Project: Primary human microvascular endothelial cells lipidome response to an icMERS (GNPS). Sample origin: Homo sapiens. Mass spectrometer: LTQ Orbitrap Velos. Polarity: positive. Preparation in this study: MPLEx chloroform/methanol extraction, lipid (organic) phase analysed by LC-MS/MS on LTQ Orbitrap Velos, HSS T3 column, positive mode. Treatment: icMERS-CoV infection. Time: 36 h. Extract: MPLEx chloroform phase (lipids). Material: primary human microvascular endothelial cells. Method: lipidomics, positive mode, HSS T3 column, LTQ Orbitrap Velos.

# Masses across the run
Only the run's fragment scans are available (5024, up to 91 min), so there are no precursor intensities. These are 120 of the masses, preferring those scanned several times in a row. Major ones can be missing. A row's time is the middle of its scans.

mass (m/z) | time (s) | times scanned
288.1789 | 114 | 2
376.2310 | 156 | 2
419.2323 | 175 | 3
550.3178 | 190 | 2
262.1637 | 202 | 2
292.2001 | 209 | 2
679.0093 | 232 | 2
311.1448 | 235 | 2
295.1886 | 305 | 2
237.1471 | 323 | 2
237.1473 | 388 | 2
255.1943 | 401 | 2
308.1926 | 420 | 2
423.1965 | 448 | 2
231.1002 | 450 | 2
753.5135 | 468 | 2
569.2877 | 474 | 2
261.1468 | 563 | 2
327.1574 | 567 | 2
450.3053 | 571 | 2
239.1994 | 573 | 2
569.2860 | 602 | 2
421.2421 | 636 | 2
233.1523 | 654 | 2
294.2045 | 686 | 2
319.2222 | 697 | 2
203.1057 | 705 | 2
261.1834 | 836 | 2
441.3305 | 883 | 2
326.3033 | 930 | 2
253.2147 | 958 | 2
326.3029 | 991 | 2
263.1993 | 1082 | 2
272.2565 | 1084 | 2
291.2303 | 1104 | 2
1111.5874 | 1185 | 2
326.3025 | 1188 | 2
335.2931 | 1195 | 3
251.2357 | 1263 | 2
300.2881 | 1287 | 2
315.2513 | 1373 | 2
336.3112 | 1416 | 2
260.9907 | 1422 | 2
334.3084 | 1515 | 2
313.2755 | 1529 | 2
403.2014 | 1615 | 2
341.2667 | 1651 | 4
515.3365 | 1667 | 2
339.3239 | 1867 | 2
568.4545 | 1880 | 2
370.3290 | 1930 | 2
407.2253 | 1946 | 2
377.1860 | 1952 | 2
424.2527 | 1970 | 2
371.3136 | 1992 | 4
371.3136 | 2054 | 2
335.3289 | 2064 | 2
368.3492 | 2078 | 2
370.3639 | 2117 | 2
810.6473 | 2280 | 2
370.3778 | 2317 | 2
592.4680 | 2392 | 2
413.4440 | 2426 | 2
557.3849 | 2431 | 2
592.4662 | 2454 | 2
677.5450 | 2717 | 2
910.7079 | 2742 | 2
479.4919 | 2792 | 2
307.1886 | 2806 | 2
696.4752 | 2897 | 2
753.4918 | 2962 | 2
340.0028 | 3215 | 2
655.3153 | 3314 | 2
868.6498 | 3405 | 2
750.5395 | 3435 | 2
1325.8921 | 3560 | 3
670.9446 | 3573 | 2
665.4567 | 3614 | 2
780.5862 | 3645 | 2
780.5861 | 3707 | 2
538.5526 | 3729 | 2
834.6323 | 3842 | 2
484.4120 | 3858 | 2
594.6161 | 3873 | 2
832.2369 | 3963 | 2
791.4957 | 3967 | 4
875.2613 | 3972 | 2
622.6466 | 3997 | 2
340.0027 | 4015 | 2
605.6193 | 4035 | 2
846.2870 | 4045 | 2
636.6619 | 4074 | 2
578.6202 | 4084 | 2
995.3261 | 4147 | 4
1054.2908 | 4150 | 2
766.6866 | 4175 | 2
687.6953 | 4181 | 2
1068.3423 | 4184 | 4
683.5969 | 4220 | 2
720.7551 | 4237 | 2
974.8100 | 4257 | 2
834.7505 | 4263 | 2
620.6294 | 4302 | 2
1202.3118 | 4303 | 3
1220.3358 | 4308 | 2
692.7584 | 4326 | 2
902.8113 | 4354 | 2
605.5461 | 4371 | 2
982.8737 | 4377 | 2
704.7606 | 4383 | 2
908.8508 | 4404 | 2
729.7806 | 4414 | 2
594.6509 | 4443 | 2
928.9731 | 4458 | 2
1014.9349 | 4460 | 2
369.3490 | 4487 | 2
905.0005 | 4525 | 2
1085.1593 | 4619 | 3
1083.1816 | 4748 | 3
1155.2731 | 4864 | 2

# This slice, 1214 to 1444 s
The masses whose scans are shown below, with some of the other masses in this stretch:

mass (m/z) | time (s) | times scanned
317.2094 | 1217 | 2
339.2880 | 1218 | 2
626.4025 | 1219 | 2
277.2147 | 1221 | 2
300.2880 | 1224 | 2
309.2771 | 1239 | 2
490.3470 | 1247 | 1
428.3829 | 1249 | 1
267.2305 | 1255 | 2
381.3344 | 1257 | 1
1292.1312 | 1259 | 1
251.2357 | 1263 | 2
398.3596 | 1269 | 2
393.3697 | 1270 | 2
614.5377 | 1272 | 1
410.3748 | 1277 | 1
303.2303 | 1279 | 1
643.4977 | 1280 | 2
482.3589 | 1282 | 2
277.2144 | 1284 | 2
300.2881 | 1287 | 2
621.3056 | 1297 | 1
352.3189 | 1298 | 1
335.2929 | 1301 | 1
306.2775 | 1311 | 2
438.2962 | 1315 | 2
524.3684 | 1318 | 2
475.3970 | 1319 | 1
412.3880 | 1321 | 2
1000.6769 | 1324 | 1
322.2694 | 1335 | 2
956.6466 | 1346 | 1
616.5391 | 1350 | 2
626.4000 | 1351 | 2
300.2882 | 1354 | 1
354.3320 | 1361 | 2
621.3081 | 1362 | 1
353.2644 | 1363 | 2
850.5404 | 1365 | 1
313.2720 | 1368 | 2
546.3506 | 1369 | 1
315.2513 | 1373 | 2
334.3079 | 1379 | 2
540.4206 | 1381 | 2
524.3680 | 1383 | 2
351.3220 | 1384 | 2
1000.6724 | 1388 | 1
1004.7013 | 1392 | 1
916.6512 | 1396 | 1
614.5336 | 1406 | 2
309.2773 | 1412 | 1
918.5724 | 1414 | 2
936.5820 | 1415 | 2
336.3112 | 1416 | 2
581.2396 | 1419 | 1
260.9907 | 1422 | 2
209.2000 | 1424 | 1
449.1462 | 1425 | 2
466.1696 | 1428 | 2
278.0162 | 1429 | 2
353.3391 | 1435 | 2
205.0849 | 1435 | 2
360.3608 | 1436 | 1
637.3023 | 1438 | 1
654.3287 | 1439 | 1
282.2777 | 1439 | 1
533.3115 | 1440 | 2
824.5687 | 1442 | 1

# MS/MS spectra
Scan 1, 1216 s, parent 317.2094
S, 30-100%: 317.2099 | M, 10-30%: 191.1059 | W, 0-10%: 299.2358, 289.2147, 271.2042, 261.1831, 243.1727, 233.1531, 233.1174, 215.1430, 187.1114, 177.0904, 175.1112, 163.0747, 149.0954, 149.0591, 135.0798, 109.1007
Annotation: The ion is C20H29O3+.
Fragment ions:
  317.2099: precursor
  289.2147: C19H29O2+ (loss of CO)
  271.2042: C19H27O+ (loss of CH2O2)
  261.1831: C17H25O2+ (loss of C3H4O)
  243.1727: C17H23O+ (loss of C3H6O2)
  233.1531: C15H21O2+ (loss of C5H8O)
  215.1430: C15H19O+
  191.1059: C12H15O2+
  187.1114: C13H15O+
  177.0904: C11H13O2+
  175.1112: C12H15O+
  163.0747: C10H11O2+
  149.0954: C10H13O+
  149.0591: C9H9O2+
  135.0798: C9H11O+
  109.1007: C8H13+

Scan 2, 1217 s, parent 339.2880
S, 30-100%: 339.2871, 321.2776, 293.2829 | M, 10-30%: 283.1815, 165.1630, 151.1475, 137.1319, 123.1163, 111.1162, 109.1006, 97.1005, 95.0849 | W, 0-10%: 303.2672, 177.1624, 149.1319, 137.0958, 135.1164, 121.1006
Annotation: The ion is C21H39O3+. Possibly formed in the source.
Fragment ions:
  339.2871: precursor
  321.2776: C21H37O2+ (loss of H2O)
  303.2672: C21H35O+ (loss of 2 H2O)
  293.2829: C20H37O+ (loss of CH2O2)
  177.1624: C13H21+
  165.1630: C12H21+
  151.1475: C11H19+
  149.1319: C11H17+
  137.1319: C10H17+
  137.0958: C9H13O+
  135.1164: C10H15+
  123.1163: C9H15+
  121.1006: C9H13+
  111.1162: C8H15+
  109.1006: C8H13+
  97.1005: C7H13+
  95.0849: C7H11+

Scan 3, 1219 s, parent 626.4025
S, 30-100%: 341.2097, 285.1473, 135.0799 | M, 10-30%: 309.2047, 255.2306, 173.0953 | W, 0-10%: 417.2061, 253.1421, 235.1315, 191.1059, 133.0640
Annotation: C37H56NO7+; most likely C37H52O7 as [M+NH4]+. No structure assigned.
Fragment ions:
  341.2097: C22H29O3+
  309.2047: C18H29O4+
  285.1473: C18H21O3+
  255.2306: C16H31O2+
  253.1421: C14H21O4+
  191.1059: C12H15O2+
  173.0953: C12H13O+
  135.0799: C9H11O+
  133.0640: C9H9O+

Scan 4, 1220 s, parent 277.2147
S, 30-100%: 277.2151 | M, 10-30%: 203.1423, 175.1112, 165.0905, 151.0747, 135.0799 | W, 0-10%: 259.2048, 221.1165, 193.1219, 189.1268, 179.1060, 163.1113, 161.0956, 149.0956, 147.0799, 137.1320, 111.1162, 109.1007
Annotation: C18H29O2+; most likely C18H28O2 as [M+H]+. No structure assigned.
Fragment ions:
  277.2151: precursor
  259.2048: C18H27O+ (loss of H2O)
  203.1423: C14H19O+ (loss of C4H10O)
  193.1219: C12H17O2+ (loss of C6H12)
  189.1268: C13H17O+ (loss of C5H12O)
  179.1060: C11H15O2+ (loss of C7H14)
  175.1112: C12H15O+
  165.0905: C10H13O2+
  163.1113: C11H15O+
  161.0956: C11H13O+
  151.0747: C9H11O2+
  149.0956: C10H13O+
  147.0799: C10H11O+
  137.1320: C10H17+
  135.0799: C9H11O+
  111.1162: C8H15+
  109.1007: C8H13+

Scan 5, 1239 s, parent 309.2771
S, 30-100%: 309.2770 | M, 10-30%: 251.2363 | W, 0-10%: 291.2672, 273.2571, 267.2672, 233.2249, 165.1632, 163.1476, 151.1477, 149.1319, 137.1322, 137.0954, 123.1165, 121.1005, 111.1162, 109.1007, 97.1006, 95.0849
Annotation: The ion is C20H37O2+.
Fragment ions:
  309.2770: precursor
  291.2672: C20H35O+ (loss of H2O)
  273.2571: C20H33+ (loss of 2 H2O)
  267.2672: C18H35O+ (loss of C2H2O)
  251.2363: C17H31O+ (loss of C3H6O)
  233.2249: C17H29+ (loss of C3H8O2)
  165.1632: C12H21+
  163.1476: C12H19+
  151.1477: C11H19+
  149.1319: C11H17+
  137.1322: C10H17+
  137.0954: C9H13O+
  123.1165: C9H15+
  121.1005: C9H13+
  111.1162: C8H15+
  109.1007: C8H13+
  97.1006: C7H13+
  95.0849: C7H11+

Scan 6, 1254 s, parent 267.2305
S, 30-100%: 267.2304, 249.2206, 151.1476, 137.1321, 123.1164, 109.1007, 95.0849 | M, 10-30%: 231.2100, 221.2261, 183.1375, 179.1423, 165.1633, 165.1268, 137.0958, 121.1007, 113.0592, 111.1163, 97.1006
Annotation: C17H31O2+; most likely C17H30O2 as [M+H]+. No structure assigned.
Fragment ions:
  267.2304: precursor
  249.2206: C17H29O+ (loss of H2O)
  231.2100: C17H27+ (loss of 2 H2O)
  221.2261: C16H29+ (loss of CH2O2)
  183.1375: C11H19O2+ (loss of C6H12)
  179.1423: C12H19O+ (loss of C5H12O)
  165.1633: C12H21+
  165.1268: C11H17O+
  151.1476: C11H19+
  137.1321: C10H17+
  137.0958: C9H13O+
  123.1164: C9H15+
  121.1007: C9H13+
  113.0592: C6H9O2+
  111.1163: C8H15+
  109.1007: C8H13+
  97.1006: C7H13+
  95.0849: C7H11+
Structure candidates for C17H30O2 [M+H]+, most likely first:
  22% 4-dodecyl-2-methyl-2H-furan-5-one, CCCCCCCCCCCCC1=CC(C)OC1=O
  7% Capensifuranone, CCCC(C)CC(C)CC(C)C1OC(=O)C(C)=C1C
  6% 2-heptyl-4-hexyl-2H-furan-5-one, CCCCCCCC1C=C(CCCCCC)C(=O)O1
  65% none of these

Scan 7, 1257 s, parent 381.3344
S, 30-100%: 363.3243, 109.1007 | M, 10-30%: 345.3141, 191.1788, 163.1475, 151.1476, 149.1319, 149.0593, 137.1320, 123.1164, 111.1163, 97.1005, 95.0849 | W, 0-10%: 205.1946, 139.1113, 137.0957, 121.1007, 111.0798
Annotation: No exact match. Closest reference: FA 22:1 ([M+H]+ 339.3258), shifted by +42.0106 (+C2H2O). Ion C24H45O3+, neutral C24H44O3. The scaffold is a hypothesis.
Fragment ions:
  363.3243: C24H43O2+ (loss of H2O)
  345.3141: C24H41O+ (loss of 2 H2O)
  205.1946: C15H25+
  191.1788: C14H23+
  163.1475: C12H19+
  151.1476: C11H19+
  149.1319: C11H17+
  139.1113: C9H15O+
  137.1320: C10H17+
  137.0957: C9H13O+
  123.1164: C9H15+
  121.1007: C9H13+
  111.1163: C8H15+
  111.0798: C7H11O+
  109.1007: C8H13+
  97.1005: C7H13+
  95.0849: C7H11+

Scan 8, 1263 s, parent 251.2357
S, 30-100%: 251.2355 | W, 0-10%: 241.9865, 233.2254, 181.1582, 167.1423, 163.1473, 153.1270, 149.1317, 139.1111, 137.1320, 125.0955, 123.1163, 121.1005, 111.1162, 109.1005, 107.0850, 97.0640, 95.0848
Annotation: The ion is C17H31O+.
Fragment ions:
  251.2355: precursor
  233.2254: C17H29+ (loss of H2O)
  181.1582: C12H21O+ (loss of C5H10)
  167.1423: C11H19O+ (loss of C6H12)
  163.1473: C12H19+ (loss of C5H12O)
  153.1270: C10H17O+ (loss of C7H14)
  149.1317: C11H17+
  139.1111: C9H15O+
  137.1320: C10H17+
  125.0955: C8H13O+
  123.1163: C9H15+
  121.1005: C9H13+
  111.1162: C8H15+
  109.1005: C8H13+
  107.0850: C8H11+
  97.0640: C6H9O+
  95.0848: C7H11+

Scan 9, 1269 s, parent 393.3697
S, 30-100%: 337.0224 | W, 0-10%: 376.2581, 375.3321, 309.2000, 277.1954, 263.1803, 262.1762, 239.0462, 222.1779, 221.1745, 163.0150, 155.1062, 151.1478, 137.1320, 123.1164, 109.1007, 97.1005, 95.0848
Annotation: By mass alone: 123.1164 C9H15+, 109.1007 C8H13+.

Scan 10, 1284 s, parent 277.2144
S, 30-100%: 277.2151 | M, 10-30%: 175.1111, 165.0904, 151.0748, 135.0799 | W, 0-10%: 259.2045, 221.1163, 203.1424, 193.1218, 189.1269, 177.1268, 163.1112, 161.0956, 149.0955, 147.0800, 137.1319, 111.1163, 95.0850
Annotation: C18H29O2+; most likely C18H28O2 as [M+H]+. No structure assigned.
Fragment ions:
  277.2151: precursor
  259.2045: C18H27O+ (loss of H2O)
  203.1424: C14H19O+ (loss of C4H10O)
  193.1218: C12H17O2+ (loss of C6H12)
  189.1269: C13H17O+ (loss of C5H12O)
  177.1268: C12H17O+
  175.1111: C12H15O+
  165.0904: C10H13O2+
  163.1112: C11H15O+
  161.0956: C11H13O+
  151.0748: C9H11O2+
  149.0955: C10H13O+
  147.0800: C10H11O+
  137.1319: C10H17+
  135.0799: C9H11O+
  111.1163: C8H15+
  95.0850: C7H11+

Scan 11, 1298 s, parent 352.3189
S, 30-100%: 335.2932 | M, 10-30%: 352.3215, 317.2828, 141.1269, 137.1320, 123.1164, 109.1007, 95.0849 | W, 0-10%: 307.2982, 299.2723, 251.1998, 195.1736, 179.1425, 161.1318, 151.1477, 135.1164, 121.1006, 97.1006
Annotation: The ion is C22H42NO2+.
Fragment ions:
  352.3215: precursor
  335.2932: C22H39O2+ (loss of NH3)
  317.2828: C22H37O+ (loss of H2O + NH3)
  307.2982: C21H39O+ (loss of CH3NO)
  299.2723: C22H35+ (loss of 2 H2O + NH3)
  251.1998: C16H27O2+
  195.1736: C13H23O+
  179.1425: C12H19O+
  161.1318: C12H17+
  151.1477: C11H19+
  141.1269: C9H17O+
  137.1320: C10H17+
  135.1164: C10H15+
  123.1164: C9H15+
  121.1006: C9H13+
  109.1007: C8H13+
  97.1006: C7H13+
  95.0849: C7H11+

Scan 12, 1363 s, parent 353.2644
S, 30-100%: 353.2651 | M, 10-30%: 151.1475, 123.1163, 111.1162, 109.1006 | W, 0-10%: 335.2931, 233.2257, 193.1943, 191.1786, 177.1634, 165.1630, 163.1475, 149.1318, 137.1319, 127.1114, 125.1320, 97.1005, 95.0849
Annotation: By mass alone: 151.1475 C11H19+, 149.1318 C11H17+, 137.1319 C10H17+, 127.1114 C8H15O+, 125.1320 C9H17+, 123.1163 C9H15+, 111.1162 C8H15+, 109.1006 C8H13+, 97.1005 C7H13+, 95.0849 C7H11+. Ranked ion formulas (unconfirmed): C19H38NaO4+ 0.09.

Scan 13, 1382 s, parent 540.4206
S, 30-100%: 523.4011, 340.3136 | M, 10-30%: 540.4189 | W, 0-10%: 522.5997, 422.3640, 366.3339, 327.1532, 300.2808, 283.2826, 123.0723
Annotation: The ion is C31H58NO6+. This scan alone may not settle the call. Some main peaks are unassigned, so the spectrum may be mixed.

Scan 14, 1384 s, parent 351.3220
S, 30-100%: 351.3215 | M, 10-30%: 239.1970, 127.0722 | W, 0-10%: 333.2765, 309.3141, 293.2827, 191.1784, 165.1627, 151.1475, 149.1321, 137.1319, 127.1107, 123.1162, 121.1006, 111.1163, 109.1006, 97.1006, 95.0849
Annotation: By mass alone: 151.1475 C11H19+, 149.1321 C11H17+, 137.1319 C10H17+, 123.1162 C9H15+, 109.1006 C8H13+, 97.1006 C7H13+, 95.0849 C7H11+. Ranked ion formulas (unconfirmed): C21H44NaO2+ 0.10.

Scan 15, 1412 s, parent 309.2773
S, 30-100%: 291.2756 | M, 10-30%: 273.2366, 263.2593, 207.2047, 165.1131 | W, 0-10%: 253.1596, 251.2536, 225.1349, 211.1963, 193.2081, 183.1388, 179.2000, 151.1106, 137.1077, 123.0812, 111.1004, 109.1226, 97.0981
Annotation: Tentative composition C20H37O2+. Some main peaks are unassigned, so the spectrum may be mixed.

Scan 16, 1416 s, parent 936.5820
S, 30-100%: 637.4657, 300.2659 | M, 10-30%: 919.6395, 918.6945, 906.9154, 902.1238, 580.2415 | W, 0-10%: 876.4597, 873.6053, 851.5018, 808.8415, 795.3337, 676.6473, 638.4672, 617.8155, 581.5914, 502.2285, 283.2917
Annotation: Tentative composition C45H87NNaO17+. Another ion of the same compound would help confirm this.
Fragment ions:
  580.2415: C21H42NO17+
  300.2659: C19H35NNa+

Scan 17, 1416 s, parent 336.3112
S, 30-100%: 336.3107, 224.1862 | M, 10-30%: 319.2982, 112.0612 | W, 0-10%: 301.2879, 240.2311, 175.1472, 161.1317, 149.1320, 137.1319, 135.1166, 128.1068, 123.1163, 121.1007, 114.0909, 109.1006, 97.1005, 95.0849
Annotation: [M+H]+ of C19H37N5; best candidate, uncertain: CC(C)(C)CC(C)(C)Nc1ncnc(NC(C)(C)CC(C)(C)C)n1. Likely class: Triazines.
Fragment ions:
  336.3107: precursor
  224.1862: C11H22N5+
  135.1166: C10H15+
  123.1163: C9H15+
  109.1006: C8H13+
  97.1005: C7H13+
  95.0849: C7H11+
Structure candidates for C19H37N5 [M+H]+, most likely first:
  52% CC(C)(C)CC(C)(C)Nc1ncnc(NC(C)(C)CC(C)(C)C)n1
  6% 2-N,4-N-bis(2-ethylhexyl)-1,3,5-triazine-2,4-diamine, CCCCC(CC)CNc1ncnc(NCC(CC)CCCC)n1
  4% CCC(C)(C)C(C)(C)Nc1ncnc(NC(C)(C)C(C)(C)CC)n1
  38% none of these

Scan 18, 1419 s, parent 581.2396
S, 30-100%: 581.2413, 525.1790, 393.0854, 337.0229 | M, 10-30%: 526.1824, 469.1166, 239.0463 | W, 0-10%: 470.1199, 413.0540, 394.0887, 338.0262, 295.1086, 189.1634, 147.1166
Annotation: Precursor loses C4H8 to 525.1790. By mass alone: 147.1166 C11H15+.

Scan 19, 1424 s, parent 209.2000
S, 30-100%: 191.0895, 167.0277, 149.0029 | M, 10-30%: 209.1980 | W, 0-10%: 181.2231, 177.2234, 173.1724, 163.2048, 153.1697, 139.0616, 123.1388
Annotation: The ion is C13H25N2+. This scan alone may not settle the call. Some main peaks are unassigned, so the spectrum may be mixed.

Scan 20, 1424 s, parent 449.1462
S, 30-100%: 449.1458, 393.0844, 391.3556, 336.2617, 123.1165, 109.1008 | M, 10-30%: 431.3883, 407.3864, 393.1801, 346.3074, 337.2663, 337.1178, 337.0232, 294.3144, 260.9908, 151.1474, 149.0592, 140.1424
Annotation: Precursor loses C4H8 to 393.0844. By mass alone: 151.1474 C11H19+, 140.1424 C9H18N+, 123.1165 C9H15+, 109.1008 C8H13+.

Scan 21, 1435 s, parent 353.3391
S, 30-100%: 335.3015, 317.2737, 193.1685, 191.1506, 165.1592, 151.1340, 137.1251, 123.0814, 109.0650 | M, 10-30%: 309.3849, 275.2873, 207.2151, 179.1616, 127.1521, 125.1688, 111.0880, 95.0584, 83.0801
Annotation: The ion is C23H45O2+. This scan alone may not settle the call. Some main peaks are unassigned, so the spectrum may be mixed.

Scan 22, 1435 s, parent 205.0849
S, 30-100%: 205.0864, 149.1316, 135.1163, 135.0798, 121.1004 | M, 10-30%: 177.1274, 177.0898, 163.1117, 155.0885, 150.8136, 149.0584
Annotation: Tentative composition C12H13O3+.
Fragment ions:
  205.0864: precursor
  177.0898: C11H13O2+ (loss of CO)
  149.0584: C9H9O2+ (loss of C3H4O)
  135.0798: C9H11O+ (loss of C3H2O2)
  121.1004: C9H13+ (loss of C3O3)

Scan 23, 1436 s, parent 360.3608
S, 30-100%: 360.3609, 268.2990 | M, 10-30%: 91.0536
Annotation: [M]+ of C25H46N: Cetalkonium, CCCCCCCCCCCCCCCC[N+](C)(C)Cc1ccccc1, or an isomer much like it.
Fragment ions:
  360.3609: precursor
  268.2990: C18H38N+ (loss of C7H8)
  91.0536: C7H7+

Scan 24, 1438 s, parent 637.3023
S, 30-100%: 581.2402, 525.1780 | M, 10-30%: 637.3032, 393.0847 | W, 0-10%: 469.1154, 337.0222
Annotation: Tentative composition C33H51O8P2+. Another ion of the same compound would help confirm this.
Fragment ions:
  637.3032: precursor
  581.2402: C29H43O8P2+ (loss of C4H8)
  525.1780: C25H35O8P2+
  469.1154: C21H27O8P2+
  393.0847: C15H23O8P2+
  337.0222: C11H15O8P2+

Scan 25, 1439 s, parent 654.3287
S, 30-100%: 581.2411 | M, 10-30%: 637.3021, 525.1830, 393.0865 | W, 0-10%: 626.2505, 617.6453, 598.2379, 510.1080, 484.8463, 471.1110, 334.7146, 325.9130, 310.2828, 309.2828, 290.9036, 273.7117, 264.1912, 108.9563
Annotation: C33H54NO8P2+; most likely C33H50O8P2 as [M+NH4]+. No structure assigned. This scan alone may not settle the call.
Fragment ions:
  637.3021: C33H51O8P2+ (loss of NH3)
  581.2411: C29H43O8P2+ (loss of C4H11N)
  393.0865: C18H21NO5P2+•
Structure candidates for C33H50O8P2 [M+NH4]+, most likely first:
  28% CC(C)(C)c1ccc(OP2(=O)OCC3(CO2)COP(=O)(Oc2ccc(C(C)(C)C)cc2C(C)(C)C)OC3)c(C(C)(C)C)c1
  72% none of these

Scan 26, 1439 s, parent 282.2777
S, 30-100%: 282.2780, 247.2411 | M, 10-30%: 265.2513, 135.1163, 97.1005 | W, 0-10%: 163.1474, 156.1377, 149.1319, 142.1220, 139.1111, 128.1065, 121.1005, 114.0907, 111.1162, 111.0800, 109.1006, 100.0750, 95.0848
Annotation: A weak lead: FA 18:1 amide, C18H35NO, [M+H]+.
Fragment ions:
  282.2780: precursor
  265.2513: C18H33O+ (loss of NH3)
  247.2411: C18H31+ (loss of H2O + NH3)
  156.1377: C9H18NO+
  149.1319: C11H17+
  142.1220: C8H16NO+
  139.1111: C9H15O+
  135.1163: C10H15+
  128.1065: C7H14NO+
  121.1005: C9H13+
  114.0907: C6H12NO+
  111.1162: C8H15+
  111.0800: C7H11O+
  109.1006: C8H13+
  100.0750: C5H10NO+
  97.1005: C7H13+
  95.0848: C7H11+

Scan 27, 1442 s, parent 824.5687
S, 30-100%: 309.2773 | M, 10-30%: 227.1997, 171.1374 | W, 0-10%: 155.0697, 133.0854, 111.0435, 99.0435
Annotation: Tentative composition C42H82NO14+.
Fragment ions:
  309.2773: C20H37O2+
  227.1997: C14H27O2+
  171.1374: C10H19O2+
  133.0854: C6H13O3+
Structure candidates for C42H78O14 [M+NH4]+, most likely first:
  16% CCCCCCCCC=CCCCCCCCC(=O)OCCOCCOCCOCCOCCOCCOCCOCCOCCOC(=O)CCCCC(=O)O (in silico)
  84% none of these

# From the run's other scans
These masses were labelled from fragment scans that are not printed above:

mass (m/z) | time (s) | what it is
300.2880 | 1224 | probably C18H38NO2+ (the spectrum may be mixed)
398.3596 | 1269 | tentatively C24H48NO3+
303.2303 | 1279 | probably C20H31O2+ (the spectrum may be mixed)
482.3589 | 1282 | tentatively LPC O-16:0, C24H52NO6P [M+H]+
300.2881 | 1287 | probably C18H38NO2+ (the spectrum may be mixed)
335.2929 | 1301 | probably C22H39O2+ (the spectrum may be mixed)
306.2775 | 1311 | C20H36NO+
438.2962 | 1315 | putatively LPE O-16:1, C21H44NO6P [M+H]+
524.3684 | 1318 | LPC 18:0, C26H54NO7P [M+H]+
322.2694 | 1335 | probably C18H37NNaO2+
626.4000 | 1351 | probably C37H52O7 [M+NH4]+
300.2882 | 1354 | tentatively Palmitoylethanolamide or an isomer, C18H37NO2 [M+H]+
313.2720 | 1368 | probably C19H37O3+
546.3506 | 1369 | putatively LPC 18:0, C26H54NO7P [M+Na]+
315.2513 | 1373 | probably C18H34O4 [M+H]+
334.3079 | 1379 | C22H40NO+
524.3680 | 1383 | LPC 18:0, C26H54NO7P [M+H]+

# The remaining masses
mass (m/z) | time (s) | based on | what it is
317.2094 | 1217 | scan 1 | C20H29O3+
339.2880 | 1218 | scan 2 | C21H39O3+
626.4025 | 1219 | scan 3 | probably C37H52O7 [M+NH4]+
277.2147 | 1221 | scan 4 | probably C18H28O2 [M+H]+
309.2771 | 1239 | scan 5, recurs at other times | C20H37O2+ (perhaps background, or a peak's tail)
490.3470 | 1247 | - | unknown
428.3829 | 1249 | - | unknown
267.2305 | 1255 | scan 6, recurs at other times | probably C17H30O2 [M+H]+ (perhaps background, or a peak's tail)
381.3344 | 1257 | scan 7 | probably C24H44O3 [M+H]+
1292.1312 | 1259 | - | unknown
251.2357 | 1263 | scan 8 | C17H31O+
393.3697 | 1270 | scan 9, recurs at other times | unknown (perhaps background, or a peak's tail)
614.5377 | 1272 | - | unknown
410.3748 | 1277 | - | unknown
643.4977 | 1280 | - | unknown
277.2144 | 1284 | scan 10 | probably C18H28O2 [M+H]+
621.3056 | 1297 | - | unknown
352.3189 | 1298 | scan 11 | C22H42NO2+
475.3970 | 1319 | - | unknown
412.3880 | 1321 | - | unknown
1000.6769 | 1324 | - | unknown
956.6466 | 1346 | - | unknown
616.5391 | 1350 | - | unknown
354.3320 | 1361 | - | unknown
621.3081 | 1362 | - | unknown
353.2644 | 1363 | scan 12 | unknown
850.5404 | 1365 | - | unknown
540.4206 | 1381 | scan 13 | probably C31H58NO6+ (the spectrum may be mixed)
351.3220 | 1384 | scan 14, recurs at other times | unknown (perhaps background, or a peak's tail)
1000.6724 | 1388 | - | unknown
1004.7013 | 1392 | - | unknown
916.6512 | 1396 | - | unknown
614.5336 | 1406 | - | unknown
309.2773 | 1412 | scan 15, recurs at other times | tentatively C20H37O2+ (the spectrum may be mixed) (perhaps background, or a peak's tail)
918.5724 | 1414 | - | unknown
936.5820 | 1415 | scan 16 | tentatively C45H87NNaO17+
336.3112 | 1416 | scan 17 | tentatively CC(C)(C)CC(C)(C)Nc1ncnc(NC(C)(C)CC(C)(C)C)n1, C19H37N5 [M+H]+, usually a lab contaminant
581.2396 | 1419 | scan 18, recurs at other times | unknown (perhaps background, or a peak's tail)
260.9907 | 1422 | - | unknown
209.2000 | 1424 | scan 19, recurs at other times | probably C13H25N2+ (the spectrum may be mixed) (perhaps background, or a peak's tail)
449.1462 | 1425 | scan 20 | unknown
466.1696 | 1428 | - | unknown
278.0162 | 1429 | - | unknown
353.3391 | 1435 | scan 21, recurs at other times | probably C23H45O2+ (the spectrum may be mixed) (perhaps background, or a peak's tail)
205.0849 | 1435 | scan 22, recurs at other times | tentatively C12H13O3+ (perhaps background, or a peak's tail)
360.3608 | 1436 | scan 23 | Cetalkonium or an isomer, C25H46N [M]+, usually a lab contaminant
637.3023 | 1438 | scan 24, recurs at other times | tentatively C33H51O8P2+ (perhaps background, or a peak's tail)
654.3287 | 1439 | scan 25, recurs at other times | probably C33H50O8P2 [M+NH4]+ (perhaps background, or a peak's tail)
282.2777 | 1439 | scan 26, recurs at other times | tentatively FA 18:1 amide, C18H35NO [M+H]+, usually a lab contaminant (perhaps background, or a peak's tail)
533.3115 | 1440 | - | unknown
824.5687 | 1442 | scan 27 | tentatively C42H82NO14+